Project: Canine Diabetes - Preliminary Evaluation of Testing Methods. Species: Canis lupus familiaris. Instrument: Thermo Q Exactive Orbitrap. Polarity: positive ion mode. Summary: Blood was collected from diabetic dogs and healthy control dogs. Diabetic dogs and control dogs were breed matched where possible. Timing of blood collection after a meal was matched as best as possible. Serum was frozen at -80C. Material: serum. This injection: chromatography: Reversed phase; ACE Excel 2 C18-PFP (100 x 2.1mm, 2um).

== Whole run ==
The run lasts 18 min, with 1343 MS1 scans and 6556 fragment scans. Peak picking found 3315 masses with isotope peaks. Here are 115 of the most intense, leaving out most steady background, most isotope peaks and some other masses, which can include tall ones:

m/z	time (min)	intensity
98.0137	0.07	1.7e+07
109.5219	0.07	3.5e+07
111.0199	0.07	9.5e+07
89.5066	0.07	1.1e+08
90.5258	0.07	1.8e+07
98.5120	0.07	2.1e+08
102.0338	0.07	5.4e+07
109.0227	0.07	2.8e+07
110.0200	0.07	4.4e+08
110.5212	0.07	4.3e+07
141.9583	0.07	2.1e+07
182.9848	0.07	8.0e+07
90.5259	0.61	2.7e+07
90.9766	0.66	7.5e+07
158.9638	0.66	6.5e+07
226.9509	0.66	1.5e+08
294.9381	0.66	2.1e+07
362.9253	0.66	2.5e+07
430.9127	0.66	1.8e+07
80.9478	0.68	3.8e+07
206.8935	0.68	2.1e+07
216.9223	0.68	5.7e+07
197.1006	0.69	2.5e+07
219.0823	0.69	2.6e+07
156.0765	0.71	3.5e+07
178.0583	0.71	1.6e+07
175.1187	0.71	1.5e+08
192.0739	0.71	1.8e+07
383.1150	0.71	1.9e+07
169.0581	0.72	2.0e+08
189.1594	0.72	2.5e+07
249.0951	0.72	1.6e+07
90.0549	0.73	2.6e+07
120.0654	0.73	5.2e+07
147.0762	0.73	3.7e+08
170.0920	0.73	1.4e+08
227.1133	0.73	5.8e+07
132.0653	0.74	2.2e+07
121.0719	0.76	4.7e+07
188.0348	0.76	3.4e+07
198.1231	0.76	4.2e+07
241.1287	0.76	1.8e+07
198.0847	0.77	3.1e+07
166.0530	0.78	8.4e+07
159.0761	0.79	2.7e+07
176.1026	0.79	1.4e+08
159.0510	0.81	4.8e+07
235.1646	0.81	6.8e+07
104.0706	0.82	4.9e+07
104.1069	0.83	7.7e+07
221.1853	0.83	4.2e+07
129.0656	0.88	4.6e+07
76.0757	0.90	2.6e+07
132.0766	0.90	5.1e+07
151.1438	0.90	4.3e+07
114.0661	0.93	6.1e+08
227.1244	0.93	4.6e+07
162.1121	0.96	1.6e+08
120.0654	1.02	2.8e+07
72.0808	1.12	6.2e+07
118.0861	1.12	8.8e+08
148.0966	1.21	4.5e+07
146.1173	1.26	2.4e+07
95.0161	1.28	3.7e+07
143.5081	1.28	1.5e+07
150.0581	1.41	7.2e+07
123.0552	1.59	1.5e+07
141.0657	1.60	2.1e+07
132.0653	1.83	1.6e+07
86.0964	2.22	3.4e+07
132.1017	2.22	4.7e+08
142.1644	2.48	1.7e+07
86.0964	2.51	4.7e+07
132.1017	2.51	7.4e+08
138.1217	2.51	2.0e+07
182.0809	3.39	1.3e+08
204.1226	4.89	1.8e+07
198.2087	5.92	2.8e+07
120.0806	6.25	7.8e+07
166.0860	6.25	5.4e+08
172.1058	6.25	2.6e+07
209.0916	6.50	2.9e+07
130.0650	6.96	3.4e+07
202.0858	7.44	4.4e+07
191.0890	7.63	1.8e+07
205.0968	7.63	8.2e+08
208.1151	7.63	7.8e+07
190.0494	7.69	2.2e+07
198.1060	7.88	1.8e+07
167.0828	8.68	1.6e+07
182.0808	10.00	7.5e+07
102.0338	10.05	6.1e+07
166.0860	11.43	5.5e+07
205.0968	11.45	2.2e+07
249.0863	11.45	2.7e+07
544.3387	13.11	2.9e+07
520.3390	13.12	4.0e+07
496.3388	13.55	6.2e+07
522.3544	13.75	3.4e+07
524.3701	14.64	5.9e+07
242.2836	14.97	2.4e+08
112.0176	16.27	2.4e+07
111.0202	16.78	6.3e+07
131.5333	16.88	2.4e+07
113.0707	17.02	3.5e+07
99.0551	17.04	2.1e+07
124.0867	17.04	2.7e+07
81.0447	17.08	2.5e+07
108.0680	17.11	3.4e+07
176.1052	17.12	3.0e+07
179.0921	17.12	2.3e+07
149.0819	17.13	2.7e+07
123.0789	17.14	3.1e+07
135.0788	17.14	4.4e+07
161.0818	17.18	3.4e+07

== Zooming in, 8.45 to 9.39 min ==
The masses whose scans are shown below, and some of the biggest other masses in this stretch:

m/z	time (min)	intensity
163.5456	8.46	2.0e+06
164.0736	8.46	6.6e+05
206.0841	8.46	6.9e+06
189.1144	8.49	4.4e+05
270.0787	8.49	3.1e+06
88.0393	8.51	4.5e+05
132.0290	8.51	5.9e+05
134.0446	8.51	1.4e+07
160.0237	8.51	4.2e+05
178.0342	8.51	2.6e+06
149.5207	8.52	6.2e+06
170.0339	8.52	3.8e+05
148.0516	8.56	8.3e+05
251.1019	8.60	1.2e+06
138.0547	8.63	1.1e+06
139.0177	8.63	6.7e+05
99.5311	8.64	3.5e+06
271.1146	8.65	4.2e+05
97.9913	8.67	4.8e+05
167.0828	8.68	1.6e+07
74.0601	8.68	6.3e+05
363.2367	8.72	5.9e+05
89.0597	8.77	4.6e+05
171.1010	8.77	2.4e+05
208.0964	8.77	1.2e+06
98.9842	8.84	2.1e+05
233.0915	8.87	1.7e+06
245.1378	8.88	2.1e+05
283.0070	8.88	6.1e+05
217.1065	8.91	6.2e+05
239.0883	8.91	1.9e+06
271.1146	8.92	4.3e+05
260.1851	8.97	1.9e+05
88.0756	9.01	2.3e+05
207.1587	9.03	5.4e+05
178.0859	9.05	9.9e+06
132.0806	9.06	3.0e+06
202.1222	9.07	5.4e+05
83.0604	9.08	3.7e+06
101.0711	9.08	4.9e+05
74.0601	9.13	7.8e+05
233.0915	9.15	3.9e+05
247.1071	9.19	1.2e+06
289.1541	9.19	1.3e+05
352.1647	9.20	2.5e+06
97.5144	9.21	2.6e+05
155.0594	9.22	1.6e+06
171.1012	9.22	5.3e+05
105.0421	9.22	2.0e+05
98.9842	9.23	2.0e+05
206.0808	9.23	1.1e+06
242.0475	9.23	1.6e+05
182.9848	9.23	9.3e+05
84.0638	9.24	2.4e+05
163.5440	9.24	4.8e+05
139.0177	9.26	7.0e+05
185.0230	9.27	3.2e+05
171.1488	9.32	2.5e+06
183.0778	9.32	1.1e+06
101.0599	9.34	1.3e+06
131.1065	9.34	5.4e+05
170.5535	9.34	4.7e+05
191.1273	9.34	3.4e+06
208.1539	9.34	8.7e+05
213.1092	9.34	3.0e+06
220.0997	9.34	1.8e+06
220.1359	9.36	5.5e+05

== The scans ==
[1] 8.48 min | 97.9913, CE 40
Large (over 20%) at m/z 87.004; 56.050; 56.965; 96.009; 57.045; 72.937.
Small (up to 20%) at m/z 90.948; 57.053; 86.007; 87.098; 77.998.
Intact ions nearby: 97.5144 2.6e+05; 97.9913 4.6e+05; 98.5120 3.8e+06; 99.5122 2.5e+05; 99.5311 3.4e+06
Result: No formula scored well. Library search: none. The spectrum may be mixed.

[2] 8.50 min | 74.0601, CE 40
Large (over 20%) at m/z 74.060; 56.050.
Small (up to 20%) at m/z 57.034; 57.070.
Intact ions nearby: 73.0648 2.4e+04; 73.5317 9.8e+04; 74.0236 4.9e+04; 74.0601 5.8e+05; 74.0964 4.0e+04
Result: Tentatively Aminoacetone, CC(=O)CN (C3H7NO, [M+H]+).
Assigned peaks: 74.060: precursor; 57.034: C3H5O+ loss of NH3; 56.050: C3H6N+ loss of H2O
Possible structures for C3H7NO [M+H]+ (probability): Aminoacetone, CC(=O)CN, p=52%; other, p=48%

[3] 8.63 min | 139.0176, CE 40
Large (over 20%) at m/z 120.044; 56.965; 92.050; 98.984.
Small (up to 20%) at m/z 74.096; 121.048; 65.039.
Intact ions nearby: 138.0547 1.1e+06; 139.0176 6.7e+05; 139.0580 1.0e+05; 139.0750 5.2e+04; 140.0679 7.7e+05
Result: Likely inorganic or metal-containing ion. This scan alone may not settle the call.

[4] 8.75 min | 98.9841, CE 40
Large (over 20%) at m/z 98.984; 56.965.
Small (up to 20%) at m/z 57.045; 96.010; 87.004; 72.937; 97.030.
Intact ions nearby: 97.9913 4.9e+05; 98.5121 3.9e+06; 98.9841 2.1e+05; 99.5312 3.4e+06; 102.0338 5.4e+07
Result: Best ion formula, uncertain: C2H4KO2+. The call may need more than this one scan. The spectrum may be mixed.

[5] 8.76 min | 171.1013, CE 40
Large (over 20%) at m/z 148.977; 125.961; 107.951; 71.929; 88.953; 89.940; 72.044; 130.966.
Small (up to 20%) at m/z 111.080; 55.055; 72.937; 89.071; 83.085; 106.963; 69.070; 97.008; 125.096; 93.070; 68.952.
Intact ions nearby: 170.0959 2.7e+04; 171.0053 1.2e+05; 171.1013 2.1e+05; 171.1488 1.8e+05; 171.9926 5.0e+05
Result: The ion is C9H15O3+. Some main peaks are unassigned, so the spectrum may be mixed. The spectrum may be mixed.

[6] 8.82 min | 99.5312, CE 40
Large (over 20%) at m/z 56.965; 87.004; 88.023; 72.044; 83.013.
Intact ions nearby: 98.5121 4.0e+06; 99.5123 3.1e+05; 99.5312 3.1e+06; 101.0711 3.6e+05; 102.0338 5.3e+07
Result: No formula scored well. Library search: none.

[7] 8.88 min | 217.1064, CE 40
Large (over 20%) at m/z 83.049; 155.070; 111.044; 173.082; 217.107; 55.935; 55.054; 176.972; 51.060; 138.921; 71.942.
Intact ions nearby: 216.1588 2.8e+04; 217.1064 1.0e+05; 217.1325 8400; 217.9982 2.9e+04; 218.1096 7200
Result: Ion C10H17O5+, likely [M+H]+ of C10H16O5; structure open. This scan alone may not settle the call.
Assigned peaks: 217.107: precursor; 173.082: C8H13O4+ loss of C2H4O; 155.070: C8H11O3+ loss of C2H6O2; 111.044: C6H7O2+; 83.049: C5H7O+; 55.054: C4H7+

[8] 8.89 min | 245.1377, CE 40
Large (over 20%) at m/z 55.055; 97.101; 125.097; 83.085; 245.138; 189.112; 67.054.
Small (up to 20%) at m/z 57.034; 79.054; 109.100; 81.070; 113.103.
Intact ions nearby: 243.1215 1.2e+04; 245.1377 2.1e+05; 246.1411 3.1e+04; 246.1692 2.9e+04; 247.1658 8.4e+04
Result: Ion C12H21O5+, likely [M+H]+ of C12H20O5; structure open.
Assigned peaks: 245.138: precursor; 189.112: C9H17O4+ loss of C3H4O; 125.097: C8H13O+; 109.100: C8H13+; 97.101: C7H13+; 83.085: C6H11+; 81.070: C6H9+; 79.054: C6H7+; 67.054: C5H7+; 57.034: C3H5O+; 55.055: C4H7+

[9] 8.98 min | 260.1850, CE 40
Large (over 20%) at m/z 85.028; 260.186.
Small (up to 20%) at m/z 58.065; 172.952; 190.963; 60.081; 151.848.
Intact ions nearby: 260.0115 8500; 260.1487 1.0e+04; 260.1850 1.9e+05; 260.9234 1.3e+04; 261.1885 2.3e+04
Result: Best ion formula, uncertain: C13H26NO4+.
Assigned peaks: 260.186: precursor; 85.028: C4H5O2+; 60.081: C3H10N+; 58.065: C3H8N+

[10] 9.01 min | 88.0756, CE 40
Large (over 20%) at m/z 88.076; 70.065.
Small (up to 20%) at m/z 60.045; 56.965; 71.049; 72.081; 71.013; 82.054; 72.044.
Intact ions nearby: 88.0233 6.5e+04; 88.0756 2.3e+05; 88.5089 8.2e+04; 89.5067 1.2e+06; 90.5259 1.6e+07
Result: Ion C4H10NO+, likely [M+H]+ of C4H9NO; structure open.
Assigned peaks: 88.076: precursor; 72.044: C3H6NO+ loss of CH4; 71.049: C4H7O+ loss of NH3; 70.065: C4H8N+ loss of H2O; 60.045: C2H6NO+ loss of C2H4
Possible structures for C4H9NO [M+H]+ (probability): N-ethylacetamide, CCNC(C)=O, p=43%; 3-methylazetidin-2-ol, CC1CNC1O, p=6%; 1-methylazetidin-2-ol, CN1CCC1O, p=6%; 2-methylazetidin-2-ol, CC1(O)CCN1, p=4%; other, p=41%

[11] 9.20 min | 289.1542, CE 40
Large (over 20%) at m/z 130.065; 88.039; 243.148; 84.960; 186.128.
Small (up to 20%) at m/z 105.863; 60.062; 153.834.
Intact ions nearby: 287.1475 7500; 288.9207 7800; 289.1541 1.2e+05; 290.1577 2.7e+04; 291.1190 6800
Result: Ion C16H21N2O3+, likely [M+H]+ of C16H20N2O3; structure open.
Assigned peaks: 186.128: C13H16N+; 130.065: C9H8N+; 88.039: C3H6NO2+
Possible structures for C16H20N2O3 [M+H]+ (probability): 2-[(2-indol-1-ylacetyl)amino]-3-methylpentanoic acid, CCC(C)C(NC(=O)Cn1ccc2ccccc21)C(=O)O, p=17%; 2-[(2-indol-1-ylacetyl)amino]-4-methylpentanoic acid, CC(C)CC(NC(=O)Cn1ccc2ccccc21)C(=O)O, p=12%; Indole-3-acetyl-L-leucine, CC(C)CC(NC(=O)Cc1c[nH]c2ccccc12)C(=O)O, p=9%; Indole-3-acetyl-L-isoleucine, CCC(C)C(NC(=O)Cc1c[nH]c2ccccc12)C(=O)O, p=4%; other, p=58%

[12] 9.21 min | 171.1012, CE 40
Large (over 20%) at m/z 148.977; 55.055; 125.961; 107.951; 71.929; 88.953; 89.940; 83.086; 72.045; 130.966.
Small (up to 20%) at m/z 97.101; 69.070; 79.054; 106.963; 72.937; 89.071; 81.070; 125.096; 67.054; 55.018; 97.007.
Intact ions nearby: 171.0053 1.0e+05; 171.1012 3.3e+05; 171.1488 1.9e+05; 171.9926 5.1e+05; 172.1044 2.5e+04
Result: The ion is C9H15O3+. Some main peaks are unassigned, so the spectrum may be mixed.

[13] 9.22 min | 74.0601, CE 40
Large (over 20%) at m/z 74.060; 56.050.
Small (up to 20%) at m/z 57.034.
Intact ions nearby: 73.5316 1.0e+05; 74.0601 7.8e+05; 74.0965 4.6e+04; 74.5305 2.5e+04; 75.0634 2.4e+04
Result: Ion C3H8NO+, likely [M+H]+ of C3H7NO; structure open.
Assigned peaks: 74.060: precursor; 57.034: C3H5O+ loss of NH3; 56.050: C3H6N+ loss of H2O
Possible structures for C3H7NO [M+H]+ (probability): Aminoacetone, CC(=O)CN, p=24%; Acetone oxime, CC(C)=NO, p=6%; N-Methylacetamide, CNC(C)=O, p=3%; 3-Aminopropanal, NCCC=O, p=3%; other, p=64%

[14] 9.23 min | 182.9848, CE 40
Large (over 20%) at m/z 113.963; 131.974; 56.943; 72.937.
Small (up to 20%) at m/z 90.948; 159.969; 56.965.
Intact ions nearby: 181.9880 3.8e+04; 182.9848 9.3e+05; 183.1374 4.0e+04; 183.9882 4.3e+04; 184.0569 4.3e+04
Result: Likely inorganic or metal-containing ion.

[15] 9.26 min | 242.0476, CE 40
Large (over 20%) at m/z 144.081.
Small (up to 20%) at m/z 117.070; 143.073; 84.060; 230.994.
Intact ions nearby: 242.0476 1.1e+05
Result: Formula candidates: C10H12NO4S+ 0.85. If right, neutral C10H11NO4S, [M+H]+. Under C10H12NO4S+: peaks explained: 144.081 C10H10N+, 117.070 C9H9+. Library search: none.

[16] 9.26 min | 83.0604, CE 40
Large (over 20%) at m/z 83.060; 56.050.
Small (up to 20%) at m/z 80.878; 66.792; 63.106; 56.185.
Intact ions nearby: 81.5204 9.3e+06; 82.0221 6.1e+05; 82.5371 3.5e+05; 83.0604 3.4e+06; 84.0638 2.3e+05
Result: The ion is C4H7N2+.

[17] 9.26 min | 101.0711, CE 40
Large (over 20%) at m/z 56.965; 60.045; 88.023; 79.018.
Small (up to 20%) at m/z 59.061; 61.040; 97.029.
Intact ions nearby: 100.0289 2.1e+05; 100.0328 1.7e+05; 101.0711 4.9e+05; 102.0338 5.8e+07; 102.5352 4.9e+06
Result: Best ion formula, uncertain: C4H9N2O+. Another ion of the same compound would help confirm this. Some main peaks are unassigned, so the spectrum may be mixed.

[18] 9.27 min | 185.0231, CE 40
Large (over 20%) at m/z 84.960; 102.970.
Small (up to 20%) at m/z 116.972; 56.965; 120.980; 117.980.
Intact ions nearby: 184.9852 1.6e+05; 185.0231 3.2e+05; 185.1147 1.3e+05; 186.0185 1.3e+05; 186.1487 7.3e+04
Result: Probably not a sample metabolite as such: calcium adduct ion, CaC5H9N2O3+. The spectrum may be mixed.

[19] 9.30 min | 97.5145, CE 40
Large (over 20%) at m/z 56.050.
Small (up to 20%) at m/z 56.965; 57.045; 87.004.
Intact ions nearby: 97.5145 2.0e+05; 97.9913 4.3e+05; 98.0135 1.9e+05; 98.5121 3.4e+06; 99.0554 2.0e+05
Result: No formula scored well. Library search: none. The spectrum may be mixed.

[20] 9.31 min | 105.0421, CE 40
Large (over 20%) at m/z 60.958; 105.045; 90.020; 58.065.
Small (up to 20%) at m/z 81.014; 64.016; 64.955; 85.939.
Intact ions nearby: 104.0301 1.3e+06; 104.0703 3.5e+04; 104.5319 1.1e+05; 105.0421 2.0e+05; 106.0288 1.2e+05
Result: The ion is C4H6N2Na+. Another ion of the same compound would help confirm this. Some main peaks are unassigned, so the spectrum may be mixed.

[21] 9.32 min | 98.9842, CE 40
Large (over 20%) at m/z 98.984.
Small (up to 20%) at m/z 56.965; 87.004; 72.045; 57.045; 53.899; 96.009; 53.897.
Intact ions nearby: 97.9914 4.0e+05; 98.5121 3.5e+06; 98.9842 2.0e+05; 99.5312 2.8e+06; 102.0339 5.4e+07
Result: Best ion formula, uncertain: H4O4P+. Possibly formed in the source. The spectrum may be mixed.

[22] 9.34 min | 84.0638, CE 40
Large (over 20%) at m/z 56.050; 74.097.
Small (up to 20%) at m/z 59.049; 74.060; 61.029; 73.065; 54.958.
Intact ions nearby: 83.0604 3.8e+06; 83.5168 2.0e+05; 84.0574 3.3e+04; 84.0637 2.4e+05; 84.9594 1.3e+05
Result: Ion C4H7N2+, likely [M+H]+ of C4H6N2; structure open. What was isolated is the M+1 isotope of that ion. The spectrum may be mixed.

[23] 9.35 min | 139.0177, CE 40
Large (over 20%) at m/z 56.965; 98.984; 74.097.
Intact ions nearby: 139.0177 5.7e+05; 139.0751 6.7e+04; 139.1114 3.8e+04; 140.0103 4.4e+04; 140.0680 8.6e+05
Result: Likely inorganic or metal-containing ion.

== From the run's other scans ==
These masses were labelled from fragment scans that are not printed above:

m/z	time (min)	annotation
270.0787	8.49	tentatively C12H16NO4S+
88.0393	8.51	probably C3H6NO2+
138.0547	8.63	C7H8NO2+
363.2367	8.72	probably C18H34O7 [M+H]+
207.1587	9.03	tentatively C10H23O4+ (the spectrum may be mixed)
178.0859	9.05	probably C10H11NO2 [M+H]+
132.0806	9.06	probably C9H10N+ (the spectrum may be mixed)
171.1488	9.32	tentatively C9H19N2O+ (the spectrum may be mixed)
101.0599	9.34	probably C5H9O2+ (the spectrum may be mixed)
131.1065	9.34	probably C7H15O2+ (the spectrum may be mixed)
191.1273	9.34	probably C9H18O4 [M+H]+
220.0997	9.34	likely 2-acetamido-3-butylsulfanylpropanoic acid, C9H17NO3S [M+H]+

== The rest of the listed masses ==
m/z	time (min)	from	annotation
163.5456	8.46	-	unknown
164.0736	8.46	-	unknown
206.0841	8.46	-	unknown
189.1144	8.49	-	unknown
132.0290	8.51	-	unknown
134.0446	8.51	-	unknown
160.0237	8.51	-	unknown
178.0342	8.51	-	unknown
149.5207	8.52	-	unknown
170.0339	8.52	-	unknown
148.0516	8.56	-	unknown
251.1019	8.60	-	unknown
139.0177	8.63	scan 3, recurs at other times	probably an inorganic or metal-containing ion (perhaps background, or a peak's tail)
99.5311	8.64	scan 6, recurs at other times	unknown (perhaps background, or a peak's tail)
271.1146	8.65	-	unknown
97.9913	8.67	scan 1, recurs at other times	unknown (perhaps background, or a peak's tail)
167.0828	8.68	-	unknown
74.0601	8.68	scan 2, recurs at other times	tentatively Aminoacetone, C3H7NO [M+H]+ (perhaps background, or a peak's tail)
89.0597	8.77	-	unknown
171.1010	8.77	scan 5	probably C9H15O3+ (the spectrum may be mixed)
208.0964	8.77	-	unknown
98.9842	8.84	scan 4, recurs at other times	tentatively C2H4KO2+ (the spectrum may be mixed) (perhaps background, or a peak's tail)
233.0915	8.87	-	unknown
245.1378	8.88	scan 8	probably C12H20O5 [M+H]+
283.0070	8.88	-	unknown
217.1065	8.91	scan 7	probably C10H16O5 [M+H]+
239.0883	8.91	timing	probably [M+Na]+ of the molecule that gives 217.1065 (C10H16O5)
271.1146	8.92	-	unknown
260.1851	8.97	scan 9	tentatively C13H26NO4+
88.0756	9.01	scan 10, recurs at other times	probably C4H9NO [M+H]+ (perhaps background, or a peak's tail)
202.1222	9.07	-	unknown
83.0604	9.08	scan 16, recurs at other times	probably C4H7N2+ (perhaps background, or a peak's tail)
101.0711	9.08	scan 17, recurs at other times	tentatively C4H9N2O+ (the spectrum may be mixed) (perhaps background, or a peak's tail)
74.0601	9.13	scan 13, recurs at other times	probably C3H7NO [M+H]+ (perhaps background, or a peak's tail)
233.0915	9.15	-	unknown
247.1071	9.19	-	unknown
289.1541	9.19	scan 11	probably C16H20N2O3 [M+H]+
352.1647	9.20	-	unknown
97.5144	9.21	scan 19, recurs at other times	unknown (perhaps background, or a peak's tail)
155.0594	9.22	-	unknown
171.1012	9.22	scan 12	probably C9H15O3+ (the spectrum may be mixed)
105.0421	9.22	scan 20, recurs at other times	probably C4H6N2Na+ (the spectrum may be mixed) (perhaps background, or a peak's tail)
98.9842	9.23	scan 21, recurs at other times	tentatively H4O4P+ (the spectrum may be mixed) (perhaps background, or a peak's tail)
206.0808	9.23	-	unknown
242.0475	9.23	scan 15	unknown
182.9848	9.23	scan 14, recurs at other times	probably an inorganic or metal-containing ion (perhaps background, or a peak's tail)
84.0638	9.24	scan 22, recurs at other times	perhaps an isotope peak of C4H7N2+ (perhaps background, or a peak's tail)
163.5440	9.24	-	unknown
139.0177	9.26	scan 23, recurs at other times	probably an inorganic or metal-containing ion (perhaps background, or a peak's tail)
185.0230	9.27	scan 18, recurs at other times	probably a calcium adduct ion (perhaps background, or a peak's tail)
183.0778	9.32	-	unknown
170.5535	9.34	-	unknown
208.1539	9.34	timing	probably [M+NH4]+ of the molecule that gives 191.1273 (C9H18O4)
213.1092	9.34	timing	probably [M+Na]+ of the molecule that gives 191.1273 (C9H18O4)
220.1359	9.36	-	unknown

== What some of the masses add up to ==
- At 8.91 min, 2 masses probably come from one molecule, C10H16O5: 217.1065 [M+H]+ and 239.0883 [M+Na]+.
- At 9.34 min, 3 masses probably come from one molecule, C9H18O4: 191.1273 [M+H]+, 213.1092 [M+Na]+ and 208.1539 [M+NH4]+.